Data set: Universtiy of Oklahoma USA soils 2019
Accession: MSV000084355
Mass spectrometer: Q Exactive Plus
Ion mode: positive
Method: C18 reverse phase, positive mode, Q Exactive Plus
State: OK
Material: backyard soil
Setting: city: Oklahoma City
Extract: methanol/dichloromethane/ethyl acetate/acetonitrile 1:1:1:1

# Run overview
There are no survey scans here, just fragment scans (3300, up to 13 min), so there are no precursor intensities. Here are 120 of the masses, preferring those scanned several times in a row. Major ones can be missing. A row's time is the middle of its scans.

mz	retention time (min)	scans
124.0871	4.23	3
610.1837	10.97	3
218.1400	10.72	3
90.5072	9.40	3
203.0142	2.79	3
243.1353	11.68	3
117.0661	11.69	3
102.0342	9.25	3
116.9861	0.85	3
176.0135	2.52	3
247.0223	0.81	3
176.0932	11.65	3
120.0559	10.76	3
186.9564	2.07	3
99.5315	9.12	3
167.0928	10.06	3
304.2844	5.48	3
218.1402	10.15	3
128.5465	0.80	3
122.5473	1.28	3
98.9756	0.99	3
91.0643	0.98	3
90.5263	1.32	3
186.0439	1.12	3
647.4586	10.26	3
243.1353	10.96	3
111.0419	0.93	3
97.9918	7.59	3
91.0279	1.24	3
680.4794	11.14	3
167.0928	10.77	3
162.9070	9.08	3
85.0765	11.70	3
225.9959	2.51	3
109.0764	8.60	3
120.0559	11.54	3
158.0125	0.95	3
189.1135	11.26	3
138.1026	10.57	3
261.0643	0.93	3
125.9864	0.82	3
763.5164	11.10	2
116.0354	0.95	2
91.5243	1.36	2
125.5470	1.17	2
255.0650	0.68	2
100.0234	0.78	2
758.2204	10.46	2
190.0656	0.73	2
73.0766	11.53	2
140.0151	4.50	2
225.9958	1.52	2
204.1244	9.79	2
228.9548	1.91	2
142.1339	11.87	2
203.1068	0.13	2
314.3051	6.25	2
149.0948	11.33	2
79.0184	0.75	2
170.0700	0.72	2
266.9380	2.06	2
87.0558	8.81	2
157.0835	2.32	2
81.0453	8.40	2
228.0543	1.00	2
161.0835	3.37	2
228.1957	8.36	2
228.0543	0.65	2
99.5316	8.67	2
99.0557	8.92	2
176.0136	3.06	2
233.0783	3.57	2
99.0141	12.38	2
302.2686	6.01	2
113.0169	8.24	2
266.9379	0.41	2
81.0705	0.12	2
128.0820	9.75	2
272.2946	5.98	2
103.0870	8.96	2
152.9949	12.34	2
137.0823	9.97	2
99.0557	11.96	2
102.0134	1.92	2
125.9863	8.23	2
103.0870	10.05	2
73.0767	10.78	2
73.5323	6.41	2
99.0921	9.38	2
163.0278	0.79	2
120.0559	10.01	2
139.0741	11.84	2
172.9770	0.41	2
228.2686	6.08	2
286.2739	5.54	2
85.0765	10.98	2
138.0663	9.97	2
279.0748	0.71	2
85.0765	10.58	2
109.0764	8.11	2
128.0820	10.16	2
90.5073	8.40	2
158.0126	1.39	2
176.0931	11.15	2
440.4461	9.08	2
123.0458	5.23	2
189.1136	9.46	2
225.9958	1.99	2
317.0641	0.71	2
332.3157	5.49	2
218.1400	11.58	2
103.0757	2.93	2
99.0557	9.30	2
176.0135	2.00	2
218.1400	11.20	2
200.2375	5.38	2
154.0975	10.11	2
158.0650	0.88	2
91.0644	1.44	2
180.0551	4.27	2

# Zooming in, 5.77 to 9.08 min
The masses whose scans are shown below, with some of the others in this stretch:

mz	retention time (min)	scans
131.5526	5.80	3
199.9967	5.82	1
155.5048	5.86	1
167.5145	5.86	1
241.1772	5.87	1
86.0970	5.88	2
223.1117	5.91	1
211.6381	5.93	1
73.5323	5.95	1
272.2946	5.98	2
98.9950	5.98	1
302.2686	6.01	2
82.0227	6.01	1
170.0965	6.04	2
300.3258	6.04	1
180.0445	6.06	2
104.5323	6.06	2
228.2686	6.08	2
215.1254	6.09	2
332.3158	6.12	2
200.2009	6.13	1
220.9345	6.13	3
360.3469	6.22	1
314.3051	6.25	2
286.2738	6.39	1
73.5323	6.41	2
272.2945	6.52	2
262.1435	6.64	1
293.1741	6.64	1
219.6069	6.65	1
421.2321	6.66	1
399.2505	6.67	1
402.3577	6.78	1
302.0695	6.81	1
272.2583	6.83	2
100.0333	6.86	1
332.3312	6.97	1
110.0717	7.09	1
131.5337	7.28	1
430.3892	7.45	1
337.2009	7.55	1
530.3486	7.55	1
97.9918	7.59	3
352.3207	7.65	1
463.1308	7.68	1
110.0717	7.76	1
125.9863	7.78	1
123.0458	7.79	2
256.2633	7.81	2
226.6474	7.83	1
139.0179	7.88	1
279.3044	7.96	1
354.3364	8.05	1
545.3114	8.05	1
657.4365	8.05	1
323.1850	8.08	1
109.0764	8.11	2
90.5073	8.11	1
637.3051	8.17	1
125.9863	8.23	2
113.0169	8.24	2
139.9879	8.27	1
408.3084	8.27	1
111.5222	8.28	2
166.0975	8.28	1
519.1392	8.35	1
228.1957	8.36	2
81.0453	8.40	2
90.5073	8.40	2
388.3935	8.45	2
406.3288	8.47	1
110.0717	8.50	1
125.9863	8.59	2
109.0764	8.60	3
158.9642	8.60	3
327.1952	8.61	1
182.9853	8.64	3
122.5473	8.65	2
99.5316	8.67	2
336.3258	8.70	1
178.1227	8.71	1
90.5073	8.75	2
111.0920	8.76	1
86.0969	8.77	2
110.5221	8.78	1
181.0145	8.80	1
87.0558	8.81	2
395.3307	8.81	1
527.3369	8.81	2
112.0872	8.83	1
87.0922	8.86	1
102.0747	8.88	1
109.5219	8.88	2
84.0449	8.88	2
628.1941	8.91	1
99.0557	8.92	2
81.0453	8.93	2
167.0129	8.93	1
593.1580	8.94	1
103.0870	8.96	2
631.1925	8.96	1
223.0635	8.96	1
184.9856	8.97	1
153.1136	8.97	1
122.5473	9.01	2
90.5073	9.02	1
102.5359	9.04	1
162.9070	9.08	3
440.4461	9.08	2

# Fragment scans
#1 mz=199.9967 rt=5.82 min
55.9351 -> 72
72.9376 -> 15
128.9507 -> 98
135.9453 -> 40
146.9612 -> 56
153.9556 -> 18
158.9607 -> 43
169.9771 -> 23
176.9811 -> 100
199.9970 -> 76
Reads as inorganic or metal-containing ion. Estimated probability 0.80.

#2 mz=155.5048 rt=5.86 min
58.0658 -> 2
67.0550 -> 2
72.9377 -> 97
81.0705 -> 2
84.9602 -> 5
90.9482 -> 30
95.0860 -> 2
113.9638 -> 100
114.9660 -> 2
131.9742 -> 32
Reads as inorganic or metal-containing ion. Estimated probability 0.80.

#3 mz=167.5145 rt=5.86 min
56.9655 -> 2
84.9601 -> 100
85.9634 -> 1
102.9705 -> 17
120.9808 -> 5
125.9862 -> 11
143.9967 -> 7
Reads as inorganic or metal-containing ion. Estimated probability 0.80.

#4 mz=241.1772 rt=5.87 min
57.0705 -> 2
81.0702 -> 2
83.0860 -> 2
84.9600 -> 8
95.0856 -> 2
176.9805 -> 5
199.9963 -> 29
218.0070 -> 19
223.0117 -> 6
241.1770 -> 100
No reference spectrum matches. No formula scored well. Small ions: 57.0705 C4H9+.

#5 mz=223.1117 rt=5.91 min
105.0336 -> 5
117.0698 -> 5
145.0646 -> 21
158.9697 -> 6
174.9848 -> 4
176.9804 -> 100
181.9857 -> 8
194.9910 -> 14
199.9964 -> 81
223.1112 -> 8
Best ion formula, uncertain: C16H15O+. Some main peaks are unassigned, so the spectrum may be mixed.

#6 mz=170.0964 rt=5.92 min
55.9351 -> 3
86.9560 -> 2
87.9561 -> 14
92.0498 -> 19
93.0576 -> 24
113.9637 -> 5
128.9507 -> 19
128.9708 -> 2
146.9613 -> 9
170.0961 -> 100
Composition C12H12N+; not identified further. This scan alone may not settle the call.

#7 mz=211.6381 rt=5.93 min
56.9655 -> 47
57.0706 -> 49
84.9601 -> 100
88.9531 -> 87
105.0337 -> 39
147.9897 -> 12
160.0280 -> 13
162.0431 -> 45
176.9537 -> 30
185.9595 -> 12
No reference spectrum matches. No formula scored well.

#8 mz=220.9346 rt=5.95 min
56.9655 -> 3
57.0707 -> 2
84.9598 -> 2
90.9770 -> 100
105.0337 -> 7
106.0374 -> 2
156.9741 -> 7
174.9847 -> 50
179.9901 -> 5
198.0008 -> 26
Reads as inorganic or metal-containing ion. Estimated probability 0.80.

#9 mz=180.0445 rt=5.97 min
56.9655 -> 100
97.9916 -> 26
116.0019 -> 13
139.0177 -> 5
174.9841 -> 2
Reads as calcium adduct ion (CaC6H10N3O+). Estimated probability 0.90.

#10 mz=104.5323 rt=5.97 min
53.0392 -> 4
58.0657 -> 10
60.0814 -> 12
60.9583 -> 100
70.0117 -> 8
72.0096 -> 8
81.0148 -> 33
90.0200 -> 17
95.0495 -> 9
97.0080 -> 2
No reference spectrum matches. No formula scored well.

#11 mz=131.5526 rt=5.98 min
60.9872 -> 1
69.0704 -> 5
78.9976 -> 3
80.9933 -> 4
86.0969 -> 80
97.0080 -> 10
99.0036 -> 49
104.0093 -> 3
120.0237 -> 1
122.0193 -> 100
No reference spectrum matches. No formula scored well.

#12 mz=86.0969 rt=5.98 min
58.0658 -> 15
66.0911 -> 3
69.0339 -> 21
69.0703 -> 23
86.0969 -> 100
Likely formula C5H11N ([M+H]+, ion C5H12N+). Estimated probability 0.90.
Peak assignments: 86.0969 C5H12N+ precursor | 69.0703 C5H9+ (NH3 lost) | 58.0658 C3H8N+ (C2H4 lost)
Candidates for C5H11N [M+H]+, with the chance of each: 41% Piperidine, C1CCNCC1 | 10% 3-methylbutan-1-imine, CC(C)CC=N | 4% 2-methylbutan-1-imine, CCC(C)C=N | 45% none of these

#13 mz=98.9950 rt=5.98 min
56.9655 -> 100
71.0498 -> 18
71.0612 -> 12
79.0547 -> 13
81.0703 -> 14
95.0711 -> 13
Reads as inorganic or metal-containing ion. This scan alone may not settle the call. Estimated probability 0.68.

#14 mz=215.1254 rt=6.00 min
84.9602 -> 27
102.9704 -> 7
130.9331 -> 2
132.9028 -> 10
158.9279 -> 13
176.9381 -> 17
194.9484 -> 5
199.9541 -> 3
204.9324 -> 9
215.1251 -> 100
Reads as inorganic or metal-containing ion. Estimated probability 0.80.

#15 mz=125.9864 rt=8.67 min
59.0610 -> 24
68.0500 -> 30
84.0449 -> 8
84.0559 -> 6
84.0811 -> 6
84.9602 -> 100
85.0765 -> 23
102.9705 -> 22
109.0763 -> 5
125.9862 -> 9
Reads as inorganic or metal-containing ion. This scan alone may not settle the call. Estimated probability 0.60.

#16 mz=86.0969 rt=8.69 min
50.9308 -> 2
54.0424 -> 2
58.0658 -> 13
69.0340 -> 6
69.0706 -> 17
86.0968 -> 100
Likely formula C5H11N ([M+H]+, ion C5H12N+). Estimated probability 0.89.
Peak assignments: 86.0968 C5H12N+ precursor | 69.0706 C5H9+ (NH3 lost) | 58.0658 C3H8N+ (C2H4 lost)
Candidates for C5H11N [M+H]+, with the chance of each: 40% Piperidine, C1CCNCC1 | 10% 3-methylbutan-1-imine, CC(C)CC=N | 4% 2-methylbutan-1-imine, CCC(C)C=N | 46% none of these

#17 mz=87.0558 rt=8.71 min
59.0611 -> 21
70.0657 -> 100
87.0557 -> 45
Best ion formula, uncertain: C3H7N2O+. This scan alone may not settle the call.

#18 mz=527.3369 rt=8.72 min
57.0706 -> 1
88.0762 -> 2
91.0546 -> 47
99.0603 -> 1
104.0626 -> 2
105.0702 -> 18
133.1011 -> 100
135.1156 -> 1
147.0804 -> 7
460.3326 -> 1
Best ion formula, uncertain: C32H47O6+. Estimated probability 0.78.
Peak assignments: 147.0804 C10H11O+ | 133.1011 C10H13+ | 105.0702 C8H9+ | 91.0546 C7H7+

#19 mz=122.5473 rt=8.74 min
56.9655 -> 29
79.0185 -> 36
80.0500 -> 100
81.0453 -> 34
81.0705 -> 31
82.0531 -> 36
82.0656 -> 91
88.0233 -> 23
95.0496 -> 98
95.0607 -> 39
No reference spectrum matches. No formula scored well.

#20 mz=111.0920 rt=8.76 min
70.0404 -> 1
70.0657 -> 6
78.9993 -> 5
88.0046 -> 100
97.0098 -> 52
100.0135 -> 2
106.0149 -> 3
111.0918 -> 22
Composition C6H11N2+; not identified further. This scan alone may not settle the call. Some main peaks are unassigned, so the spectrum may be mixed.

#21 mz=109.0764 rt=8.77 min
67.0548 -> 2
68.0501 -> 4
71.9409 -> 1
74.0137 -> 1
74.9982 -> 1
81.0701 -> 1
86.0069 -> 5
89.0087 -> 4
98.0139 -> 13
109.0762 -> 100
Composition C6H9N2+; not identified further.

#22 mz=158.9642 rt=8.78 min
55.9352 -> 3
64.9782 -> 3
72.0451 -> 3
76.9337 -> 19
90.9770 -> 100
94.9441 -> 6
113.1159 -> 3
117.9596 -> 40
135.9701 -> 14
Reads as salt cluster ion. Estimated probability 0.80.

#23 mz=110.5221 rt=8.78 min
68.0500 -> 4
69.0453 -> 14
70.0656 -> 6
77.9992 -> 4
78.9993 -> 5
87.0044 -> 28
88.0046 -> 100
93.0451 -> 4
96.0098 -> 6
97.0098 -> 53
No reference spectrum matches. No formula scored well.

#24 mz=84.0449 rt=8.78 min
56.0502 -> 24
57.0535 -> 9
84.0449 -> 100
Composition C4H6NO+; not identified further. This scan alone may not settle the call. Estimated probability 0.98.
Peak assignments: 84.0449 C4H6NO+ precursor | 56.0502 C3H6N+ (CO lost)

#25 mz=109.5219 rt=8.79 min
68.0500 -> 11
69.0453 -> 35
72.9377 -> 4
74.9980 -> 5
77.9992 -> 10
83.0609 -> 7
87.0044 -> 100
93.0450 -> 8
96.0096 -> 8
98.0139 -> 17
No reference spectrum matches. No formula scored well.

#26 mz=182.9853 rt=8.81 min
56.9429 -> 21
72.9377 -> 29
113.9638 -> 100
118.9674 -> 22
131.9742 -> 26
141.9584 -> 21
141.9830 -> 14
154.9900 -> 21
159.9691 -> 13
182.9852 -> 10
Reads as inorganic or metal-containing ion. Estimated probability 0.80.

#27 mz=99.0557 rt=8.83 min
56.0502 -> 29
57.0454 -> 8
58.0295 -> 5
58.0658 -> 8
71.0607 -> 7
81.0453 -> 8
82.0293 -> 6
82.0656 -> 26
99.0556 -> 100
Best ion formula, uncertain: C4H7N2O+. Estimated probability 0.71.
Peak assignments: 99.0556 C4H7N2O+ precursor | 82.0293 C4H4NO+ (NH3 lost) | 81.0453 C4H5N2+ (H2O lost) | 71.0607 C3H7N2+ (CO lost) | 58.0295 C2H4NO+ (C2H3N lost) | 57.0454 C2H5N2+ (C2H2O lost) | 56.0502 C3H6N+ (HNCO lost)

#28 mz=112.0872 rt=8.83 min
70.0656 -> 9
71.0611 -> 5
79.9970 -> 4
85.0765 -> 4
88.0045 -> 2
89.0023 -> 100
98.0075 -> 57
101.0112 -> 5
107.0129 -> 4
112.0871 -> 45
Likely formula C5H9N3 ([M+H]+, ion C5H10N3+). Some main peaks are unassigned, so the spectrum may be mixed.

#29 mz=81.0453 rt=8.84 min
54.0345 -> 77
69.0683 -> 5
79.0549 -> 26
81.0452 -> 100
Likely formula C4H4N2 ([M+H]+, ion C4H5N2+). Estimated probability 0.88.
Peak assignments: 81.0452 C4H5N2+ precursor | 54.0345 C3H4N+ (HCN lost)
Candidates for C4H4N2 [M+H]+, with the chance of each: 17% Pyrimidine, c1cncnc1 | 15% Pyrazine, c1cnccn1 | 6% Pyridazine, c1ccnnc1 | 62% none of these

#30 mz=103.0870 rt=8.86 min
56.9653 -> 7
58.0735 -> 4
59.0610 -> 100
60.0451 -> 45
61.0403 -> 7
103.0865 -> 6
Likely formula C4H10N2O ([M+H]+, ion C4H11N2O+). Estimated probability 0.84.
Peak assignments: 103.0865 C4H11N2O+ precursor | 60.0451 C2H6NO+ (C2H5N lost) | 59.0610 C2H7N2+ (C2H4O lost)
Candidates for C4H10N2O [M+H]+, with the chance of each: 7% 2,5-dimethyl-1,3,4-oxadiazolidine, CC1NNC(C)O1 | 4% N',N'-dimethylacetohydrazide, CC(=O)NN(C)C | 89% none of these

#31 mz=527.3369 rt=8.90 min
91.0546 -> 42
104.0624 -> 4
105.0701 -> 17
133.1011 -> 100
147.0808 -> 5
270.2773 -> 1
Best ion formula, uncertain: C32H47O6+. Estimated probability 0.78.
Peak assignments: 147.0808 C10H11O+ | 133.1011 C10H13+ | 105.0701 C8H9+ | 91.0546 C7H7+

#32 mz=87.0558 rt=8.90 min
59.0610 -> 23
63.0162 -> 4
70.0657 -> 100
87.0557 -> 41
Best ion formula, uncertain: C3H7N2O+. This scan alone may not settle the call.

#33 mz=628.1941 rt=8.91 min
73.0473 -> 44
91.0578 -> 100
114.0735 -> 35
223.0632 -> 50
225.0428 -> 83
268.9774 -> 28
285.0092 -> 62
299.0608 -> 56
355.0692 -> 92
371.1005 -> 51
Reads as siloxane background ion. Estimated probability 0.95.

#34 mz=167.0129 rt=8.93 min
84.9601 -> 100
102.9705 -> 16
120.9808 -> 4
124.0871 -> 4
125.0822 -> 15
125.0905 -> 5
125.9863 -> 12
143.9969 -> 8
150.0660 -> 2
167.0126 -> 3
Reads as inorganic or metal-containing ion. Estimated probability 0.80.

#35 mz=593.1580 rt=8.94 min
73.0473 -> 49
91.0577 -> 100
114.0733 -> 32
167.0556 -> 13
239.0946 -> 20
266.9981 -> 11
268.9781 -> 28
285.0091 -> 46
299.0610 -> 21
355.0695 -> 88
Reads as siloxane background ion. Estimated probability 0.95.

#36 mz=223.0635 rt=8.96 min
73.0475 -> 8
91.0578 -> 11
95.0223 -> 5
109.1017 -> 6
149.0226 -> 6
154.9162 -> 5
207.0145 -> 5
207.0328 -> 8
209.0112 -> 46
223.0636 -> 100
Reads as metal adduct ion. Estimated probability 0.55.

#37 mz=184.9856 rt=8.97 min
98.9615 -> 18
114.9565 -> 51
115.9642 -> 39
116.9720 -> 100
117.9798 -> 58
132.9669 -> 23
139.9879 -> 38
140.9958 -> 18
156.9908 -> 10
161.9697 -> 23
Reads as inorganic or metal-containing ion. Estimated probability 0.80.

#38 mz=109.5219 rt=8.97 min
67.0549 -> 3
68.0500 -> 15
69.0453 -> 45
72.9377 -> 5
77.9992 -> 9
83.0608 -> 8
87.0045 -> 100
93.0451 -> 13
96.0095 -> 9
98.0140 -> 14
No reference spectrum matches. No formula scored well.

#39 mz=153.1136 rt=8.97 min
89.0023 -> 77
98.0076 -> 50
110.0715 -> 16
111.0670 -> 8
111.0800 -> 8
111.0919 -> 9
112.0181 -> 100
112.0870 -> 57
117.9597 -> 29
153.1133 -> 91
Best ion formula, uncertain: C7H13N4+.

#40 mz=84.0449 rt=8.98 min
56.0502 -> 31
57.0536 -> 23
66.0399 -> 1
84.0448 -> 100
Best ion formula, uncertain: C4H6NO+. Estimated probability 0.53.
Peak assignments: 84.0448 C4H6NO+ precursor | 56.0502 C3H6N+ (CO lost)

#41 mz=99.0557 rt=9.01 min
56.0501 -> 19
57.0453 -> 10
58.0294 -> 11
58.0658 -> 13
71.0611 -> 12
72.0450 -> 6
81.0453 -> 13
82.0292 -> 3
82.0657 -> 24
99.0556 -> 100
Composition C4H7N2O+; not identified further. Estimated probability 1.00.
Peak assignments: 99.0556 C4H7N2O+ precursor | 82.0292 C4H4NO+ (NH3 lost) | 81.0453 C4H5N2+ (H2O lost) | 72.0450 C3H6NO+ (HCN lost) | 71.0611 C3H7N2+ (CO lost) | 58.0294 C2H4NO+ (C2H3N lost) | 57.0453 C2H5N2+ (C2H2O lost) | 56.0501 C3H6N+ (HNCO lost)

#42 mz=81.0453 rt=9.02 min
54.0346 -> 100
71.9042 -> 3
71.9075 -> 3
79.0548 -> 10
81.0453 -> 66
Composition C4H5N2+; not identified further. This scan alone may not settle the call. Estimated probability 0.98.
Peak assignments: 81.0453 C4H5N2+ precursor | 54.0346 C3H4N+ (HCN lost)
Candidates for C4H4N2 [M+H]+, with the chance of each: 13% Pyrimidine, c1cncnc1 | 10% Pyrazine, c1cnccn1 | 3% Pyridazine, c1ccnnc1 | 74% none of these

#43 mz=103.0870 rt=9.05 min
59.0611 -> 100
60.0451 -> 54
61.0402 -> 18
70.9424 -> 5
Likely formula C4H10N2O ([M+H]+, ion C4H11N2O+). Estimated probability 0.90.
Peak assignments: 60.0451 C2H6NO+ (C2H5N lost) | 59.0611 C2H7N2+ (C2H4O lost)
Candidates for C4H10N2O [M+H]+, with the chance of each: 9% 2,5-dimethyl-1,3,4-oxadiazolidine, CC1NNC(C)O1 | 3% 3,5-dimethyl-1,2,4-oxadiazolidine, CC1NOC(C)N1 | 88% none of these

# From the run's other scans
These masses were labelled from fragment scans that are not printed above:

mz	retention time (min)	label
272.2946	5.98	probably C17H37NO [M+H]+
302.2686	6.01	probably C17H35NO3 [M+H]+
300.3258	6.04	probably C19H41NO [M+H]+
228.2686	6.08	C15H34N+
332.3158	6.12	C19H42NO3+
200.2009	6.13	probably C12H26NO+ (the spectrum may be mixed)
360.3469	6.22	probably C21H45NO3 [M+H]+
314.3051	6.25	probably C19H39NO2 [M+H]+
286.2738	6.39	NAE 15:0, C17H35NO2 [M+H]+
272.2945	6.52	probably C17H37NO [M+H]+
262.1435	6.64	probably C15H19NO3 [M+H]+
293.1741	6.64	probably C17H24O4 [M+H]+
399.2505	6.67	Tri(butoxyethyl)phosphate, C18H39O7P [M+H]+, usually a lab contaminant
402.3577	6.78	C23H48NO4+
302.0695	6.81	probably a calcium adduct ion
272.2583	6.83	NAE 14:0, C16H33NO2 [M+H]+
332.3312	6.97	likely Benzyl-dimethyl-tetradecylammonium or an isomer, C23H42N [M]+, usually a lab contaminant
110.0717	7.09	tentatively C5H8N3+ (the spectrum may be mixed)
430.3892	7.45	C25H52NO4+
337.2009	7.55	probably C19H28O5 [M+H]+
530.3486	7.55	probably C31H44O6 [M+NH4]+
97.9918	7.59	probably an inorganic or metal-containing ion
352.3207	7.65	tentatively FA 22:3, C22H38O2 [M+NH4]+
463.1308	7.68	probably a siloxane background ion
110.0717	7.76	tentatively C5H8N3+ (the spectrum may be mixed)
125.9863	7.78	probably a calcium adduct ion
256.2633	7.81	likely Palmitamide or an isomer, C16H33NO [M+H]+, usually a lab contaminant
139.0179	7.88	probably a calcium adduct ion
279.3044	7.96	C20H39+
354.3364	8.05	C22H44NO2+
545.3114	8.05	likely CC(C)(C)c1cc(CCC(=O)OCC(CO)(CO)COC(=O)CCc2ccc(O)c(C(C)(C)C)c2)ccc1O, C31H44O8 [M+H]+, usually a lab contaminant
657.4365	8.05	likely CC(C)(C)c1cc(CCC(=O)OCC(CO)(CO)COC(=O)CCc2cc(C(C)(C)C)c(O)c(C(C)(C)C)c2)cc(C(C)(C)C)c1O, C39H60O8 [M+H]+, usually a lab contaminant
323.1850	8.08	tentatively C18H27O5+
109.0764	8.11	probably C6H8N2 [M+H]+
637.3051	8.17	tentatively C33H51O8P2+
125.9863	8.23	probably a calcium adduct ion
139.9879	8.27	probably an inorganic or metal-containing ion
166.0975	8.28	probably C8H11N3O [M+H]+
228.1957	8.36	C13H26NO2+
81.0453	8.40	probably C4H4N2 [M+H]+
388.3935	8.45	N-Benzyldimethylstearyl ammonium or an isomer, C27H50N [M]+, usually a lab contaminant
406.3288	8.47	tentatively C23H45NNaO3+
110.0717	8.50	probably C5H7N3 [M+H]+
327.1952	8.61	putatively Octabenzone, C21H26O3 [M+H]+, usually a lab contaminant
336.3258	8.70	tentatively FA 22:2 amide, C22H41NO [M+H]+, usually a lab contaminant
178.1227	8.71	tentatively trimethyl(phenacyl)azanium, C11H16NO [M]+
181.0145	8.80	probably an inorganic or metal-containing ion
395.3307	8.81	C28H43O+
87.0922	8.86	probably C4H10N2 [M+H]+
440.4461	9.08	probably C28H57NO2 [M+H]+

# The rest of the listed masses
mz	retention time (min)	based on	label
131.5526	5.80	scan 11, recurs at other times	unknown (perhaps background, or a peak's tail)
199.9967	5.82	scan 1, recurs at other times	probably an inorganic or metal-containing ion (perhaps background, or a peak's tail)
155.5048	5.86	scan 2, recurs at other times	probably an inorganic or metal-containing ion (perhaps background, or a peak's tail)
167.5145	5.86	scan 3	probably an inorganic or metal-containing ion
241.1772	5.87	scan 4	unknown
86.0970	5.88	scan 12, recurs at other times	probably C5H11N [M+H]+ (perhaps background, or a peak's tail)
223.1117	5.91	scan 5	tentatively C16H15O+ (the spectrum may be mixed)
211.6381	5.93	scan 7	unknown
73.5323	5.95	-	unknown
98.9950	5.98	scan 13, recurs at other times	probably an inorganic or metal-containing ion (perhaps background, or a peak's tail)
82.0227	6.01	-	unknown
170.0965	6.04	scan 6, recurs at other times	probably C12H12N+ (perhaps background, or a peak's tail)
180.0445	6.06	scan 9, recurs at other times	probably a calcium adduct ion (perhaps background, or a peak's tail)
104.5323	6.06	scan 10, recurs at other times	unknown (perhaps background, or a peak's tail)
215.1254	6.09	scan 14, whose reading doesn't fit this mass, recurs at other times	unknown (perhaps background, or a peak's tail)
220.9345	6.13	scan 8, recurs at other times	probably an inorganic or metal-containing ion (perhaps background, or a peak's tail)
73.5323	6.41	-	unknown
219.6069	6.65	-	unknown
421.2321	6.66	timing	probably [M+Na]+ of the molecule that gives 399.2505 (Tri(butoxyethyl)phosphate), usually a lab contaminant
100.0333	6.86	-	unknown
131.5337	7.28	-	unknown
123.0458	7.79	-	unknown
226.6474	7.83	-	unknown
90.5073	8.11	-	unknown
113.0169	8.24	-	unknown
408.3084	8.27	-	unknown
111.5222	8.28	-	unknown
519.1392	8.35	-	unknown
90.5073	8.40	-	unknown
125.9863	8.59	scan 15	probably an inorganic or metal-containing ion
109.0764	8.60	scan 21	probably C6H9N2+
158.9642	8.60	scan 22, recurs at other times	probably a salt cluster ion (perhaps background, or a peak's tail)
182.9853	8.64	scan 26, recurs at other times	probably an inorganic or metal-containing ion (perhaps background, or a peak's tail)
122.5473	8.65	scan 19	unknown
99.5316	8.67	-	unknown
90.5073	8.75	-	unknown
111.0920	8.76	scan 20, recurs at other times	probably C6H11N2+ (the spectrum may be mixed) (perhaps background, or a peak's tail)
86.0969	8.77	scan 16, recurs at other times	probably C5H11N [M+H]+ (perhaps background, or a peak's tail)
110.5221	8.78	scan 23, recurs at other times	unknown (perhaps background, or a peak's tail)
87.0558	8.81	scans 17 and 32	tentatively C3H7N2O+
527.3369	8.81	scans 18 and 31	tentatively C32H47O6+
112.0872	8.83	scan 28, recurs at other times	probably C5H9N3 [M+H]+ (the spectrum may be mixed) (perhaps background, or a peak's tail)
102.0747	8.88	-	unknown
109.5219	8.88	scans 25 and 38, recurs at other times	unknown (perhaps background, or a peak's tail)
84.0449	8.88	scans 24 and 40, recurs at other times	probably C4H6NO+ (perhaps background, or a peak's tail)
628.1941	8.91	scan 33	probably a siloxane background ion
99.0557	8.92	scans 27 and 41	tentatively C4H7N2O+
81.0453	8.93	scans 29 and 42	probably C4H4N2 [M+H]+
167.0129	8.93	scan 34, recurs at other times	probably an inorganic or metal-containing ion (perhaps background, or a peak's tail)
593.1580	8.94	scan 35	probably a siloxane background ion
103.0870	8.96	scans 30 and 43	probably C4H10N2O [M+H]+
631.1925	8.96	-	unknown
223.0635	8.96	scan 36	probably a metal adduct ion
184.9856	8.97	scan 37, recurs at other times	probably an inorganic or metal-containing ion (perhaps background, or a peak's tail)
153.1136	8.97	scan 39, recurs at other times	tentatively C7H13N4+ (perhaps background, or a peak's tail)
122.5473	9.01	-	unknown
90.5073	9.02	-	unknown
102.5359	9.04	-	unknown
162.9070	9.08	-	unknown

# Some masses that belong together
- At 6.67 min, 2 masses probably come from one molecule, Tri(butoxyethyl)phosphate (C18H39O7P), usually a lab contaminant: 399.2505 [M+H]+ and 421.2321 [M+Na]+.